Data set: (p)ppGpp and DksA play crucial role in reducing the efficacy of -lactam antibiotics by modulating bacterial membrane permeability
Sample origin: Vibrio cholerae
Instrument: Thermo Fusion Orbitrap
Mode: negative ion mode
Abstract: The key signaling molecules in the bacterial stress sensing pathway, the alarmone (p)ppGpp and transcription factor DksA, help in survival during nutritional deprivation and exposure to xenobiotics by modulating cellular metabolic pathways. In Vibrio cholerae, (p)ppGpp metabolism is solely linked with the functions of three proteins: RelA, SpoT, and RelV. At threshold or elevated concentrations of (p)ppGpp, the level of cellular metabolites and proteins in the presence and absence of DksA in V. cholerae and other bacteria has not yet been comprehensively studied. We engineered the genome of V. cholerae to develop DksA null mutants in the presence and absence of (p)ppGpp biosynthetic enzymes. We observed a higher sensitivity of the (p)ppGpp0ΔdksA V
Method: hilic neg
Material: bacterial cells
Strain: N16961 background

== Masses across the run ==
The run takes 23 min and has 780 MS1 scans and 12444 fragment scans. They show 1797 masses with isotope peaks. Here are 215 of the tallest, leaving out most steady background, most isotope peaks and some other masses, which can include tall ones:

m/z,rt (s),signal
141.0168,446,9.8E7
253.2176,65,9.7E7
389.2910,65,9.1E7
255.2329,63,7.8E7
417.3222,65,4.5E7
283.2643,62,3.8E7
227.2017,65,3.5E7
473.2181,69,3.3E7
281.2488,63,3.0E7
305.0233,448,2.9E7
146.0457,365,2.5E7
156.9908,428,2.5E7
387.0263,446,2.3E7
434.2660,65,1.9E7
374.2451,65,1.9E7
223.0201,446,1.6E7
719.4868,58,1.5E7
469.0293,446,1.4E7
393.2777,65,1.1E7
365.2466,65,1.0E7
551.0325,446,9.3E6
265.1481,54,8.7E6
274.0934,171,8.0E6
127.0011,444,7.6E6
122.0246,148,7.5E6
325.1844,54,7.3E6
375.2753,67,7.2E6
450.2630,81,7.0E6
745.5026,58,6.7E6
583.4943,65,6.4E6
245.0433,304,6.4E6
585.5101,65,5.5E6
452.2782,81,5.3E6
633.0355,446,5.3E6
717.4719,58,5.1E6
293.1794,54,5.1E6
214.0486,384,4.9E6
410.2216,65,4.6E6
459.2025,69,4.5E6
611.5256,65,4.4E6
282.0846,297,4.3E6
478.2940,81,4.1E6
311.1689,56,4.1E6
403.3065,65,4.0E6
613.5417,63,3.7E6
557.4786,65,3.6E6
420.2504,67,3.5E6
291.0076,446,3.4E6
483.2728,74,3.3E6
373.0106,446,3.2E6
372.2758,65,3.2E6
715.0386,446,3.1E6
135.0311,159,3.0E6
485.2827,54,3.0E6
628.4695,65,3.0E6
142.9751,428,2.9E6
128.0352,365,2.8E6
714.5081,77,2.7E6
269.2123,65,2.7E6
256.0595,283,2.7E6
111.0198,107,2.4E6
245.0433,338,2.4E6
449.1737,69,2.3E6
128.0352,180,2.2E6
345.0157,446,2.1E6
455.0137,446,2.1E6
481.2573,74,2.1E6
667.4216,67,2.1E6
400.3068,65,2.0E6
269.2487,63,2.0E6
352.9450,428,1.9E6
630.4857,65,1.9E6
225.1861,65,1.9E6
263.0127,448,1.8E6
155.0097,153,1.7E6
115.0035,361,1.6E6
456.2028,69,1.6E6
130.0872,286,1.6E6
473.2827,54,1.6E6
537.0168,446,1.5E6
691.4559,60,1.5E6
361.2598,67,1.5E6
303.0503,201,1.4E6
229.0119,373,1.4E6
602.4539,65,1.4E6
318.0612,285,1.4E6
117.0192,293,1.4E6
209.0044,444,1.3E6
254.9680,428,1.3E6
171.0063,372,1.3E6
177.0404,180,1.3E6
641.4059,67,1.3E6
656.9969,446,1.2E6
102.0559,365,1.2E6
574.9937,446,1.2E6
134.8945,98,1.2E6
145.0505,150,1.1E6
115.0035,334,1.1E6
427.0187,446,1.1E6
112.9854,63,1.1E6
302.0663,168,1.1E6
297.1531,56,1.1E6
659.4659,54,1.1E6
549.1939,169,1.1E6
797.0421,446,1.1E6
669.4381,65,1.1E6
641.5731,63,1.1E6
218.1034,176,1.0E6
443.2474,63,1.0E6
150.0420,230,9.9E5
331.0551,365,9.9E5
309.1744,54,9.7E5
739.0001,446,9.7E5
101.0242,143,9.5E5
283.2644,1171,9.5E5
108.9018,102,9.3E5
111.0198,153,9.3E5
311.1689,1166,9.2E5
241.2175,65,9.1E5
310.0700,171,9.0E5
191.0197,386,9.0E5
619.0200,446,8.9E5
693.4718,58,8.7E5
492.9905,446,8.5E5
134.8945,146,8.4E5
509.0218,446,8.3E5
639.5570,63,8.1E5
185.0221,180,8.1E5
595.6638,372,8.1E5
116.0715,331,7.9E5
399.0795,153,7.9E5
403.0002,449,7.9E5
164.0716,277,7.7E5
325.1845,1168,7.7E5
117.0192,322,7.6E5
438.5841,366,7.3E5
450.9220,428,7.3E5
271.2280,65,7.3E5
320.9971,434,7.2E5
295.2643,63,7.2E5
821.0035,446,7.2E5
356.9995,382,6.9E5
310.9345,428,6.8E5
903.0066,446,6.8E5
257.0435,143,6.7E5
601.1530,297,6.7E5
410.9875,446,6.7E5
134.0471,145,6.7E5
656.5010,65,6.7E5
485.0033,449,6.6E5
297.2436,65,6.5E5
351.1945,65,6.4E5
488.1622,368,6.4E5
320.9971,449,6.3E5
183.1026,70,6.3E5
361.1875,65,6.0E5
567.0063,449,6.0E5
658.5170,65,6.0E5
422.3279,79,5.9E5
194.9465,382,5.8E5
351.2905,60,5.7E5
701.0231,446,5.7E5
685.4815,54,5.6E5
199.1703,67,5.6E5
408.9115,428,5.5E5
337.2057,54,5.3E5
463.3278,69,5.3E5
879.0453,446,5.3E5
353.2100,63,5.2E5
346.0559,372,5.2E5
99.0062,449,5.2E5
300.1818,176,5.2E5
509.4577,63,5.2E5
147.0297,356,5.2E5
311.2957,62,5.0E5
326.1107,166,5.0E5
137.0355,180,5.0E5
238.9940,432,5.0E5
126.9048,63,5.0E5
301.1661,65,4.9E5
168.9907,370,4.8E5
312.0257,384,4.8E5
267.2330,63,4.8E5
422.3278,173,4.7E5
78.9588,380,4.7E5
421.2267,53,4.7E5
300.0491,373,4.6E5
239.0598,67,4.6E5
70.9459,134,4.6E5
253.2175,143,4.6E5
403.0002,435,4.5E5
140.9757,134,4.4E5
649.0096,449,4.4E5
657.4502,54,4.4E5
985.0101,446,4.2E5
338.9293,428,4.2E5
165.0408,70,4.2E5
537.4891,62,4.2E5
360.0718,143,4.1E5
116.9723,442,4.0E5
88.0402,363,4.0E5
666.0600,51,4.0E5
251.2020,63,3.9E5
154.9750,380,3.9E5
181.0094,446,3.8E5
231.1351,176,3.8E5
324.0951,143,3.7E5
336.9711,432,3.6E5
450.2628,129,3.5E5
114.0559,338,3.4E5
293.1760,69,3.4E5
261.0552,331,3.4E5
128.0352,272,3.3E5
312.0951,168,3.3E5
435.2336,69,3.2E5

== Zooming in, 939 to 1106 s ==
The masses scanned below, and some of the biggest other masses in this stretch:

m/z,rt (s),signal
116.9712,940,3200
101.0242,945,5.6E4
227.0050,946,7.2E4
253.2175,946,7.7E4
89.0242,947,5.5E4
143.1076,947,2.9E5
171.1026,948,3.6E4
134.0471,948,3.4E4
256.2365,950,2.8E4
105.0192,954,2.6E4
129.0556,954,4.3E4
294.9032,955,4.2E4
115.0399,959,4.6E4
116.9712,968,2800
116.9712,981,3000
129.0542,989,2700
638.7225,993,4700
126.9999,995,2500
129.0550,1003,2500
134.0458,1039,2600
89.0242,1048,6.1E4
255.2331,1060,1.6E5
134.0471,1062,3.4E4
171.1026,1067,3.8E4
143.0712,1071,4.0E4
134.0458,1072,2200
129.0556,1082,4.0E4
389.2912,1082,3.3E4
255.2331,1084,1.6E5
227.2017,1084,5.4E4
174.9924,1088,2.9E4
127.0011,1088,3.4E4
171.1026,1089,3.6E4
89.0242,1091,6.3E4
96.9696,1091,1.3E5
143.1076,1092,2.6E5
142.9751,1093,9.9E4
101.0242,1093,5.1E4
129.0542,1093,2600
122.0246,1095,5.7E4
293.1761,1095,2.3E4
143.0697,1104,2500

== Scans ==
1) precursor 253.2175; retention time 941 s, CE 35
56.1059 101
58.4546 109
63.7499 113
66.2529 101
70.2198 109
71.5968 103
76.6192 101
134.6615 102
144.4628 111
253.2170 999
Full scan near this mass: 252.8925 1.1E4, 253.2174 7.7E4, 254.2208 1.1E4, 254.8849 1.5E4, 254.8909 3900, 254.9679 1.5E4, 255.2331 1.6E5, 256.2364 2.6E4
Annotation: Tentative composition C16H29O2-. This scan alone may not settle the call.

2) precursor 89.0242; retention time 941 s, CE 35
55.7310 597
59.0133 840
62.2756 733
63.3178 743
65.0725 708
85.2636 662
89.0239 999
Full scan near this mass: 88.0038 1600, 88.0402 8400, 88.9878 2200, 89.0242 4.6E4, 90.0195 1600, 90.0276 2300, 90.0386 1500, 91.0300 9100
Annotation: The ion is C3H5O3-. Possibly formed in the source. Much of the strong signal is not assigned to this ion.

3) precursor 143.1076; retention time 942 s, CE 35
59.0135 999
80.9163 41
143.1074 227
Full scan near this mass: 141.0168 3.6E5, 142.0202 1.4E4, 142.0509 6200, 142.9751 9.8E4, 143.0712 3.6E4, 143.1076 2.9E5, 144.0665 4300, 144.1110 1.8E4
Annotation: C8H15O2-; most likely C8H16O2 as [M-H]-. No structure assigned.
Assigned peaks:
- 59.0135: C2H3O2- (C6H12 lost)
- 143.1074: C8H15O2- (precursor)
Structure candidates for C8H16O2 [M-H]-, most likely first:
- Hexyl acetate, CCCCCCOC(C)=O (0.25)
- other (0.75)

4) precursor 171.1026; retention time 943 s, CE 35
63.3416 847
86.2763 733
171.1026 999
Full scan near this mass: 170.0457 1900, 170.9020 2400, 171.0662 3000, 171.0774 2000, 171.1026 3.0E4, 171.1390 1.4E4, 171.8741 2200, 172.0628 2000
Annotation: Tentative composition C9H15O3-. This scan alone may not settle the call. Much of the strong signal is not assigned to this ion.

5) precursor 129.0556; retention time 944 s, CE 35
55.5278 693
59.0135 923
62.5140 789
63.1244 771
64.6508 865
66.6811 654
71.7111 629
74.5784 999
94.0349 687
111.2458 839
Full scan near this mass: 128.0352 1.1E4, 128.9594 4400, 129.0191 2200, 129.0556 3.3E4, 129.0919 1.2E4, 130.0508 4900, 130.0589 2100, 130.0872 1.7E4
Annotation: The ion is C6H9O3-. This scan alone may not settle the call. Much of the strong signal is not assigned to this ion.

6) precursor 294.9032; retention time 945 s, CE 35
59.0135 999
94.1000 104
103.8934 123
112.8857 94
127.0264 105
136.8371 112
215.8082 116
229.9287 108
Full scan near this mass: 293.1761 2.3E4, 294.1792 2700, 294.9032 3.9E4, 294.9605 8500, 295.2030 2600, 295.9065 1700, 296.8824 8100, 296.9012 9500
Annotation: Reads as salt cluster ion (C4H6O8ClK2-). This scan alone may not settle the call.

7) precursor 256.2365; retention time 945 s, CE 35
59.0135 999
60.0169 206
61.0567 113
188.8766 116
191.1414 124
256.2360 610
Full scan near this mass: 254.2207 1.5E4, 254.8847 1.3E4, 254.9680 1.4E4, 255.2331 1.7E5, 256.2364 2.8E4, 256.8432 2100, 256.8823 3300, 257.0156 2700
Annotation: C16H31O2-; most likely C16H32O2 as [M-H]-. No structure assigned. What was isolated is the M+1 isotope of that ion.

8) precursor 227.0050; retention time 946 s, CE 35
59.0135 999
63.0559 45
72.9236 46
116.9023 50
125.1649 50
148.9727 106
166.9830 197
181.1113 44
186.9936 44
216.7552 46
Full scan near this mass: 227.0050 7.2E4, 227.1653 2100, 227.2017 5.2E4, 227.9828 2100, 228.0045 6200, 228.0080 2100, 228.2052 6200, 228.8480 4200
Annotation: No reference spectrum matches. No confident formula. Precursor loses C2H4O2 to 166.9830.

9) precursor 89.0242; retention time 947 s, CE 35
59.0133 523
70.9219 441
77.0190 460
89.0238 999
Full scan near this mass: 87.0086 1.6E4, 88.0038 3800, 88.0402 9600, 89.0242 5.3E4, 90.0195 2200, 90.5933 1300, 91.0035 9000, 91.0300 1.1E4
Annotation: The ion is C3H5O3-. Possibly formed in the source.

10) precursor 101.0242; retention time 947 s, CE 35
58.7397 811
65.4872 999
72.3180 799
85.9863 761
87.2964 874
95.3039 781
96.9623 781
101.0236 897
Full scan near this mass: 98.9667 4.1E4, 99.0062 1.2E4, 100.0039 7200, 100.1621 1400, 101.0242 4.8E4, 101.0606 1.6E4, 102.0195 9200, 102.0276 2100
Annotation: The ion is C4H5O3-. This scan alone may not settle the call. Much of the strong signal is not assigned to this ion.

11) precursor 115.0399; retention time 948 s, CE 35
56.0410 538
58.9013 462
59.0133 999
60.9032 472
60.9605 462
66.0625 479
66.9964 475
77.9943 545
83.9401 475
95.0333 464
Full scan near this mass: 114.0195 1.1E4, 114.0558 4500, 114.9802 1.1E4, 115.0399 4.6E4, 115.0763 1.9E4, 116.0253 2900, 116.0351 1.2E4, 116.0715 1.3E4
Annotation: The ion is C5H7O3-. This scan alone may not settle the call. Much of the strong signal is not assigned to this ion.

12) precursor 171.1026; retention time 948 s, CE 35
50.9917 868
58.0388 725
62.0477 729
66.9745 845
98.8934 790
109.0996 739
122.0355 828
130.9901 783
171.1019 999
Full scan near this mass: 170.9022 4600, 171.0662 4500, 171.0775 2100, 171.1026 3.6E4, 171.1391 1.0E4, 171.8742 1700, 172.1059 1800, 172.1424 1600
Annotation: Tentative composition C9H15O3-. This scan alone may not settle the call. Much of the strong signal is not assigned to this ion.

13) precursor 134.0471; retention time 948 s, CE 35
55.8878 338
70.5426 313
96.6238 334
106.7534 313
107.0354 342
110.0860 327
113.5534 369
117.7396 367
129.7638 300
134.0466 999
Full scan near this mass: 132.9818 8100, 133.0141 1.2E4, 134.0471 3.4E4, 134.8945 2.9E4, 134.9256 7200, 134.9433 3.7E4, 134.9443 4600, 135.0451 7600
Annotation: The ion is C5H4N5-. This scan alone may not settle the call. Much of the strong signal is not assigned to this ion.

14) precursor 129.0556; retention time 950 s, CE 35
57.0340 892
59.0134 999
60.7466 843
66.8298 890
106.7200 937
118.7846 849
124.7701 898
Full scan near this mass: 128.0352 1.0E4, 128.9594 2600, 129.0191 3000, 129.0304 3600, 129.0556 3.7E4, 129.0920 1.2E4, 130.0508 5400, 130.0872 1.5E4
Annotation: The ion is C6H9O3-. Much of the strong signal is not assigned to this ion.

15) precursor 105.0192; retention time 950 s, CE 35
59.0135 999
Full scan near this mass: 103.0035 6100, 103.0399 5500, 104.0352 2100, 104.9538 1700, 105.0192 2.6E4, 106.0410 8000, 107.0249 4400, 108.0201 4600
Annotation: The ion is C3H5O4-. This scan alone may not settle the call.
Assigned peaks:
- 59.0135: C2H3O2- (CH2O2 lost)

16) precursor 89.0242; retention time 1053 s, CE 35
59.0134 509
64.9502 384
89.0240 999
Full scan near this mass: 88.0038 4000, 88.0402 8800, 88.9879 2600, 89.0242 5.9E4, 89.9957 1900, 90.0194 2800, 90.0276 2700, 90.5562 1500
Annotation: The ion is C3H5O3-. Possibly formed in the source.
Assigned peaks:
- 59.0134: C2H3O2- (CH2O lost)
- 89.0240: C3H5O3- (precursor)

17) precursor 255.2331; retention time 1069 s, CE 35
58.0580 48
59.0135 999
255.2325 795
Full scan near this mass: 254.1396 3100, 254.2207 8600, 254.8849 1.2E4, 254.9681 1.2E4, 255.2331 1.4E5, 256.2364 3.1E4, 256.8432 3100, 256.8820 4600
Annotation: C16H31O2-; most likely C16H32O2 as [M-H]-. No structure assigned.
Assigned peaks:
- 59.0135: C2H3O2-
- 255.2325: C16H31O2- (precursor)
Structure candidates for C16H32O2 [M-H]-, most likely first:
- Tetradecyl acetate, CCCCCCCCCCCCCCOC(C)=O (0.16)
- tetradecan-2-yl acetate, CCCCCCCCCCCCC(C)OC(C)=O (0.03)
- other (0.81)

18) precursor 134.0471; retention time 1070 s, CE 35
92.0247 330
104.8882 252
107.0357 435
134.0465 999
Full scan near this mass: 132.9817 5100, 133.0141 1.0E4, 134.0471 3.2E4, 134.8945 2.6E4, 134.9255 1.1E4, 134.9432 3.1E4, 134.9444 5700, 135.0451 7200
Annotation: The ion is C5H4N5-.
Assigned peaks:
- 92.0247: C4H2N3- (CH2N2 lost)
- 107.0357: C4H3N4- (HCN lost)
- 134.0465: C5H4N5- (precursor)

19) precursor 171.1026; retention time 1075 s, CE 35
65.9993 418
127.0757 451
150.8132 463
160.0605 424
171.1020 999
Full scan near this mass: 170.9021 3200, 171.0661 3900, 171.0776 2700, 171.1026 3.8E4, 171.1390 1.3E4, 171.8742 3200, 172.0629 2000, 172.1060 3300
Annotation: Tentative composition C9H15O3-.

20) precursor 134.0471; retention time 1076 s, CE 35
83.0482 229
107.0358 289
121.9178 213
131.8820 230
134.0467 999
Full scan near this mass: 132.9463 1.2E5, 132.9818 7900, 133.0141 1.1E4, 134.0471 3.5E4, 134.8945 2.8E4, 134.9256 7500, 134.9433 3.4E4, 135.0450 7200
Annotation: Tentative composition C5H4N5-.

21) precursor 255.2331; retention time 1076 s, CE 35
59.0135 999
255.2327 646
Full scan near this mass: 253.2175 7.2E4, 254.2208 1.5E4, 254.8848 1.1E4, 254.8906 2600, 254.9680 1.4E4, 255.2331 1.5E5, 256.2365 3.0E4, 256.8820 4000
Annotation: C16H31O2-; most likely C16H32O2 as [M-H]-. No structure assigned.
Assigned peaks:
- 59.0135: C2H3O2-
- 255.2327: C16H31O2- (precursor)
Structure candidates for C16H32O2 [M-H]-, most likely first:
- Tetradecyl acetate, CCCCCCCCCCCCCCOC(C)=O (0.15)
- tetradecan-2-yl acetate, CCCCCCCCCCCCC(C)OC(C)=O (0.04)
- other (0.81)

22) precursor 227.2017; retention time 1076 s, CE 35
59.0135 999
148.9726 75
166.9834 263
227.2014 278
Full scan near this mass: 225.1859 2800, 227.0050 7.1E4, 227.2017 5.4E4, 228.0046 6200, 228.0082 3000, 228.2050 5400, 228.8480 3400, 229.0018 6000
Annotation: C14H27O2-; most likely C14H28O2 as [M-H]-. No structure assigned. Class: Fatty Acyls.
Assigned peaks:
- 59.0135: C2H3O2-
- 227.2014: C14H27O2- (precursor)
Structure candidates for C14H28O2 [M-H]-, most likely first:
- Dodecyl acetate, CCCCCCCCCCCCOC(C)=O (0.11)
- Myristic acid, CCCCCCCCCCCCCC(=O)O (0.10)
- other (0.79)

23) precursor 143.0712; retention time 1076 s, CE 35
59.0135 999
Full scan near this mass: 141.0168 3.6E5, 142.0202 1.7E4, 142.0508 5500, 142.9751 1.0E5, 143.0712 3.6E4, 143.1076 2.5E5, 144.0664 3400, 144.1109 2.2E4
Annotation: C7H11O3-; most likely C7H12O3 as [M-H]-. No structure assigned. The spectrum may be mixed.
Assigned peaks:
- 59.0135: C2H3O2- (C5H8O lost)

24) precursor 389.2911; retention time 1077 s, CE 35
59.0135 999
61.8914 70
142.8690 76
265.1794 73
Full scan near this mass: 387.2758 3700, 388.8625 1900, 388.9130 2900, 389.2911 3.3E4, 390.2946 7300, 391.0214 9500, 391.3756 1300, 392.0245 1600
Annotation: The ion is C21H41O6-.
Assigned peaks:
- 59.0135: C2H3O2-

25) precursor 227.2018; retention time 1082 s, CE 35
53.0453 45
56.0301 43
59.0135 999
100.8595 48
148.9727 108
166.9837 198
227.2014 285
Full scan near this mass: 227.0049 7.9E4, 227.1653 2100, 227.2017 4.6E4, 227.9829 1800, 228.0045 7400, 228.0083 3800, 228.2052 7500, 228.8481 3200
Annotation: C14H27O2-; most likely C14H28O2 as [M-H]-. No structure assigned. Class: Fatty Acyls.
Assigned peaks:
- 59.0135: C2H3O2-
- 227.2014: C14H27O2- (precursor)
Structure candidates for C14H28O2 [M-H]-, most likely first:
- Dodecyl acetate, CCCCCCCCCCCCOC(C)=O (0.11)
- Myristic acid, CCCCCCCCCCCCCC(=O)O (0.10)
- other (0.79)

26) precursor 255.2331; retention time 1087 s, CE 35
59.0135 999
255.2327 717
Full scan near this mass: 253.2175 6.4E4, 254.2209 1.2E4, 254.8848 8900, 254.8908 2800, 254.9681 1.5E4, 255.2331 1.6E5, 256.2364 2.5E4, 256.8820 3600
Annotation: C16H31O2-; most likely C16H32O2 as [M-H]-. No structure assigned. Class: Fatty Acyls.
Assigned peaks:
- 59.0135: C2H3O2-
- 255.2327: C16H31O2- (precursor)

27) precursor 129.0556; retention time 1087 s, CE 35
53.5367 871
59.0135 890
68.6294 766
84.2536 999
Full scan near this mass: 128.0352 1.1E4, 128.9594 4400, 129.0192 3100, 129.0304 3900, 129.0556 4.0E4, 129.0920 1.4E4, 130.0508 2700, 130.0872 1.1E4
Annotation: The ion is C6H9O3-. This scan alone may not settle the call. Much of the strong signal is not assigned to this ion.

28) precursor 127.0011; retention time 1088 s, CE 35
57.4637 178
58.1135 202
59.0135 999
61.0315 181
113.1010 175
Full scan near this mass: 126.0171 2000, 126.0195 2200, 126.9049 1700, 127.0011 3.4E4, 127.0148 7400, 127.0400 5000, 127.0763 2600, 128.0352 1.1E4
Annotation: C3H4NaO4-; most likely C3H6O4 as [M+Na-2H]-. No structure assigned. Another ion of the same compound would help confirm this.
Assigned peaks:
- 59.0135: C2H3O2- (CHNaO2 lost)

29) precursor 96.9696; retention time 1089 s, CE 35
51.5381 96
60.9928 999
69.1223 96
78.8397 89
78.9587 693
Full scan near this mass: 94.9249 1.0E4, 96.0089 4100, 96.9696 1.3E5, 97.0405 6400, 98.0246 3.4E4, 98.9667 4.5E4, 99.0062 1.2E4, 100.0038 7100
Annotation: CH2ClO3-; most likely CH3ClO3 as [M-H]-. No structure assigned. This scan alone may not settle the call.
Assigned peaks:
- 60.9928: CHO3- (HCl lost)
- 78.9587: CClO2- (H2O lost)
Structure candidates, most likely first:
- chloromethanetriol, OC(O)(O)Cl as [M-H]- (0.23)
- Carbonic acid, O=C(O)O as [M+Cl]- (0.09)
- other (0.68)

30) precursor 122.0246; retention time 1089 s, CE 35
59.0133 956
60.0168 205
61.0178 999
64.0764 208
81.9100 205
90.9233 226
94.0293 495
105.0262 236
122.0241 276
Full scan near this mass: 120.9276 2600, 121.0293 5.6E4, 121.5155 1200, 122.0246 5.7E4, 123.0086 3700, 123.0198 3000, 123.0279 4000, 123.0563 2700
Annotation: C6H4NO2-; most likely C6H5NO2 as [M-H]-. No structure assigned.

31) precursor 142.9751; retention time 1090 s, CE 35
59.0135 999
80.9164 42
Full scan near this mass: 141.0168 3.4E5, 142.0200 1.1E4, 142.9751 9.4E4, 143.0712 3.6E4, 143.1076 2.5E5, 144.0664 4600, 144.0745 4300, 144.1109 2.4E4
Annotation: Tentative composition C2H4ClO5-. Another ion of the same compound would help confirm this. The spectrum may be mixed.

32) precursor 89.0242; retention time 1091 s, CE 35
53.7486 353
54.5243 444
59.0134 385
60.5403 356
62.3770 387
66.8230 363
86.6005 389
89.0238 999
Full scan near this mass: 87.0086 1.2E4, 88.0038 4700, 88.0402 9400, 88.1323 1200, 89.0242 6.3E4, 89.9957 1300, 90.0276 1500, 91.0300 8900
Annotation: The ion is C3H5O3-. Possibly formed in the source. Much of the strong signal is not assigned to this ion.

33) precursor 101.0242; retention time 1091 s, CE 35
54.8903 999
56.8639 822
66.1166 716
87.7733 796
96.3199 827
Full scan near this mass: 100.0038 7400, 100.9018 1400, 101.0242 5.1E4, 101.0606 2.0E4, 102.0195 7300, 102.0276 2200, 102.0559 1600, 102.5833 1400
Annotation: Tentative composition C4H5O3-. This scan alone may not settle the call. Much of the strong signal is not assigned to this ion.

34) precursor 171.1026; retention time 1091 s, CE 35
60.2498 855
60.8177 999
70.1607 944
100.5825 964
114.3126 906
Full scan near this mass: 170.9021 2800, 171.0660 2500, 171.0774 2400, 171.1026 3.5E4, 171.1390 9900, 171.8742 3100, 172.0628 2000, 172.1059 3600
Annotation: Tentative composition C9H15O3-. This scan alone may not settle the call. Much of the strong signal is not assigned to this ion.

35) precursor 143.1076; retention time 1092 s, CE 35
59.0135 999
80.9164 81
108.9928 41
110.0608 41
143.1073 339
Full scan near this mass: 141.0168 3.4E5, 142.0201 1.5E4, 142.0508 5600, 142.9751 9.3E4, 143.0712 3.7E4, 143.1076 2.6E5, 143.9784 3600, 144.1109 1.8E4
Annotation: C8H15O2-; most likely C8H16O2 as [M-H]-. No structure assigned.
Assigned peaks:
- 59.0135: C2H3O2- (C6H12 lost)
- 143.1073: C8H15O2- (precursor)
Structure candidates for C8H16O2 [M-H]-, most likely first:
- Hexyl acetate, CCCCCCOC(C)=O (0.15)
- other (0.85)

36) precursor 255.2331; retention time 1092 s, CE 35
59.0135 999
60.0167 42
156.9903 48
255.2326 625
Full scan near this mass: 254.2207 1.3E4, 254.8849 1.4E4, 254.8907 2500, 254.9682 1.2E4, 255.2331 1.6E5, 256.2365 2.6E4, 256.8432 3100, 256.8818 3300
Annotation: The ion is C16H31O2-. This scan alone may not settle the call.
Assigned peaks:
- 59.0135: C2H3O2-
- 255.2326: C16H31O2- (precursor)
Structure candidates for C16H32O2 [M-H]-, most likely first:
- Tetradecyl acetate, CCCCCCCCCCCCCCOC(C)=O (0.12)
- tetradecan-2-yl acetate, CCCCCCCCCCCCC(C)OC(C)=O (0.03)
- other (0.85)

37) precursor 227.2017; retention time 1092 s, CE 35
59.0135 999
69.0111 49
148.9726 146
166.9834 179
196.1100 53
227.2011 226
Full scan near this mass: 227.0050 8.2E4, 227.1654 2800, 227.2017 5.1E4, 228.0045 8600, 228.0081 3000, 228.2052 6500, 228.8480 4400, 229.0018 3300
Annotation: C14H27O2-; most likely C14H28O2 as [M-H]-. No structure assigned. Class: Fatty Acyls.
Assigned peaks:
- 59.0135: C2H3O2-
- 227.2011: C14H27O2- (precursor)
Structure candidates for C14H28O2 [M-H]-, most likely first:
- Dodecyl acetate, CCCCCCCCCCCCOC(C)=O (0.11)
- Myristic acid, CCCCCCCCCCCCCC(=O)O (0.10)
- other (0.79)

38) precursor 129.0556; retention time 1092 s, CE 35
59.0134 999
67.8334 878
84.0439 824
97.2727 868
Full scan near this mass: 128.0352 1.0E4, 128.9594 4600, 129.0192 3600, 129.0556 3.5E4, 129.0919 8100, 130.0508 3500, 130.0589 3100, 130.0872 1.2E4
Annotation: The ion is C6H9O3-. This scan alone may not settle the call. Much of the strong signal is not assigned to this ion.

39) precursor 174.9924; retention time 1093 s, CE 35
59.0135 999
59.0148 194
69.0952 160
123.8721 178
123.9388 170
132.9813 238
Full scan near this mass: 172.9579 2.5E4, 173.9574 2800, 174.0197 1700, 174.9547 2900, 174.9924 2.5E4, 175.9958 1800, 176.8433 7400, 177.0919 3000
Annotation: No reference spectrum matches. No confident formula. Precursor loses C2H2O to 132.9813.

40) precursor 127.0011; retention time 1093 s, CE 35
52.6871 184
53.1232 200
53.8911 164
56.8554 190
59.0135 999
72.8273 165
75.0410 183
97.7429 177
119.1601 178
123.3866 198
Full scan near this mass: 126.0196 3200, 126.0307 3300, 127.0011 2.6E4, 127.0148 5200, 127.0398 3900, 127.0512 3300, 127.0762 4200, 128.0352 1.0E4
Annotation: Tentative composition C3H4NaO4-. Another ion of the same compound would help confirm this. Much of the strong signal is not assigned to this ion.

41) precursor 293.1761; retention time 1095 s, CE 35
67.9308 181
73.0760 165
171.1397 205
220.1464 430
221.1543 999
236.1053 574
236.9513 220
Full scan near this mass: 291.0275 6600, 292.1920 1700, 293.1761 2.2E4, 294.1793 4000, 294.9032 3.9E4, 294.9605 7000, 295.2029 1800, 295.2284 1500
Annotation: The ion is C17H25O4-.
Assigned peaks:
- 220.1464: C14H20O2-•
- 221.1543: C14H21O2- (C3H4O2 lost)
- 236.1053: C13H16O4-•

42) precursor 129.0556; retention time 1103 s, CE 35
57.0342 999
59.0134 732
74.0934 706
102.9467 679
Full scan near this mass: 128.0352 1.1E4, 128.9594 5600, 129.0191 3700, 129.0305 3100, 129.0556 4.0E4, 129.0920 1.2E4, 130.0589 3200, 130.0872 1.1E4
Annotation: The ion is C6H9O3-.
Assigned peaks:
- 57.0342: C3H5O- (C3H4O2 lost)
- 59.0134: C2H3O2- (C4H6O lost)

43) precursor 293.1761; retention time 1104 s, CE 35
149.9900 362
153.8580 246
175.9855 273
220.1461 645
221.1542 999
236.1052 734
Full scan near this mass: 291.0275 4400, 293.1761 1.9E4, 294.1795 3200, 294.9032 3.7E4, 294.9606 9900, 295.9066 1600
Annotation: The ion is C17H25O4-.
Assigned peaks:
- 220.1461: C14H20O2-•
- 221.1542: C14H21O2- (C3H4O2 lost)
- 236.1052: C13H16O4-•

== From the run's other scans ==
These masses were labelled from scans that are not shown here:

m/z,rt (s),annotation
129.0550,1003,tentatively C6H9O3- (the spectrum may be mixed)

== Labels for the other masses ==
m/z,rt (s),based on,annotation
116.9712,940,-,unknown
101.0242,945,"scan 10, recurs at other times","probably C4H5O3- (the spectrum may be mixed) (perhaps background, or a peak's tail)"
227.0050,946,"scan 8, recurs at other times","unknown (perhaps background, or a peak's tail)"
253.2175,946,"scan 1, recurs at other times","tentatively C16H29O2- (perhaps background, or a peak's tail)"
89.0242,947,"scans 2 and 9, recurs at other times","probably C3H5O3- (the spectrum may be mixed) (perhaps background, or a peak's tail)"
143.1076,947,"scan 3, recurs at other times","probably C8H16O2 [M-H]- (perhaps background, or a peak's tail)"
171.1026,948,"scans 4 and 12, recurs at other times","tentatively C9H15O3- (the spectrum may be mixed) (perhaps background, or a peak's tail)"
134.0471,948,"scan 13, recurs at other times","probably C5H4N5- (the spectrum may be mixed) (perhaps background, or a peak's tail)"
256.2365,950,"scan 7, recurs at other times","perhaps an isotope peak of C16H31O2- (perhaps background, or a peak's tail)"
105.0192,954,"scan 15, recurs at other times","probably C3H5O4- (perhaps background, or a peak's tail)"
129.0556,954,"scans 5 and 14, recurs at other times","probably C6H9O3- (the spectrum may be mixed) (perhaps background, or a peak's tail)"
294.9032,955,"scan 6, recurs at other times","probably a salt cluster ion (perhaps background, or a peak's tail)"
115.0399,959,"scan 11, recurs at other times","probably C5H7O3- (the spectrum may be mixed) (perhaps background, or a peak's tail)"
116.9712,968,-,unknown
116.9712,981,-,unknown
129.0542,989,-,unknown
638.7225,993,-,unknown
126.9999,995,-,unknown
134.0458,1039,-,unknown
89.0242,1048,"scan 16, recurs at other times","probably C3H5O3- (perhaps background, or a peak's tail)"
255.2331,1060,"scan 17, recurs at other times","probably C16H32O2 [M-H]- (perhaps background, or a peak's tail)"
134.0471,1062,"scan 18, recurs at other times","C5H4N5- (perhaps background, or a peak's tail)"
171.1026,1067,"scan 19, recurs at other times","tentatively C9H15O3- (perhaps background, or a peak's tail)"
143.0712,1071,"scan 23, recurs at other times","probably C7H12O3 [M-H]- (the spectrum may be mixed) (perhaps background, or a peak's tail)"
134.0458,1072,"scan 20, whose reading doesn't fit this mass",unknown
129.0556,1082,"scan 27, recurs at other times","probably C6H9O3- (the spectrum may be mixed) (perhaps background, or a peak's tail)"
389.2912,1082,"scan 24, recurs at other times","C21H41O6- (perhaps background, or a peak's tail)"
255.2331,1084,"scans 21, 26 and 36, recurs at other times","probably C16H32O2 [M-H]- (perhaps background, or a peak's tail)"
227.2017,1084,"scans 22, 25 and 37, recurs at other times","probably C14H28O2 [M-H]- (perhaps background, or a peak's tail)"
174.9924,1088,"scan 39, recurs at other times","unknown (perhaps background, or a peak's tail)"
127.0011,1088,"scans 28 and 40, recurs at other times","probably C3H6O4 [M+Na-2H]- (perhaps background, or a peak's tail)"
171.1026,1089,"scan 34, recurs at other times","tentatively C9H15O3- (the spectrum may be mixed) (perhaps background, or a peak's tail)"
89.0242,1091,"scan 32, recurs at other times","probably C3H5O3- (the spectrum may be mixed) (perhaps background, or a peak's tail)"
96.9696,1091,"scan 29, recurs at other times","probably CH3ClO3 [M-H]- (perhaps background, or a peak's tail)"
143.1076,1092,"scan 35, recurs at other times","probably C8H16O2 [M-H]- (perhaps background, or a peak's tail)"
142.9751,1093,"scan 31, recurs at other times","tentatively C2H4ClO5- (the spectrum may be mixed) (perhaps background, or a peak's tail)"
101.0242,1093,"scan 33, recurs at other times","tentatively C4H5O3- (the spectrum may be mixed) (perhaps background, or a peak's tail)"
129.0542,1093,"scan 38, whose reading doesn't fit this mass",unknown
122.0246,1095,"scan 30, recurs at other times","probably C6H5NO2 [M-H]- (perhaps background, or a peak's tail)"
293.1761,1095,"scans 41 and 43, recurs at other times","C17H25O4- (perhaps background, or a peak's tail)"
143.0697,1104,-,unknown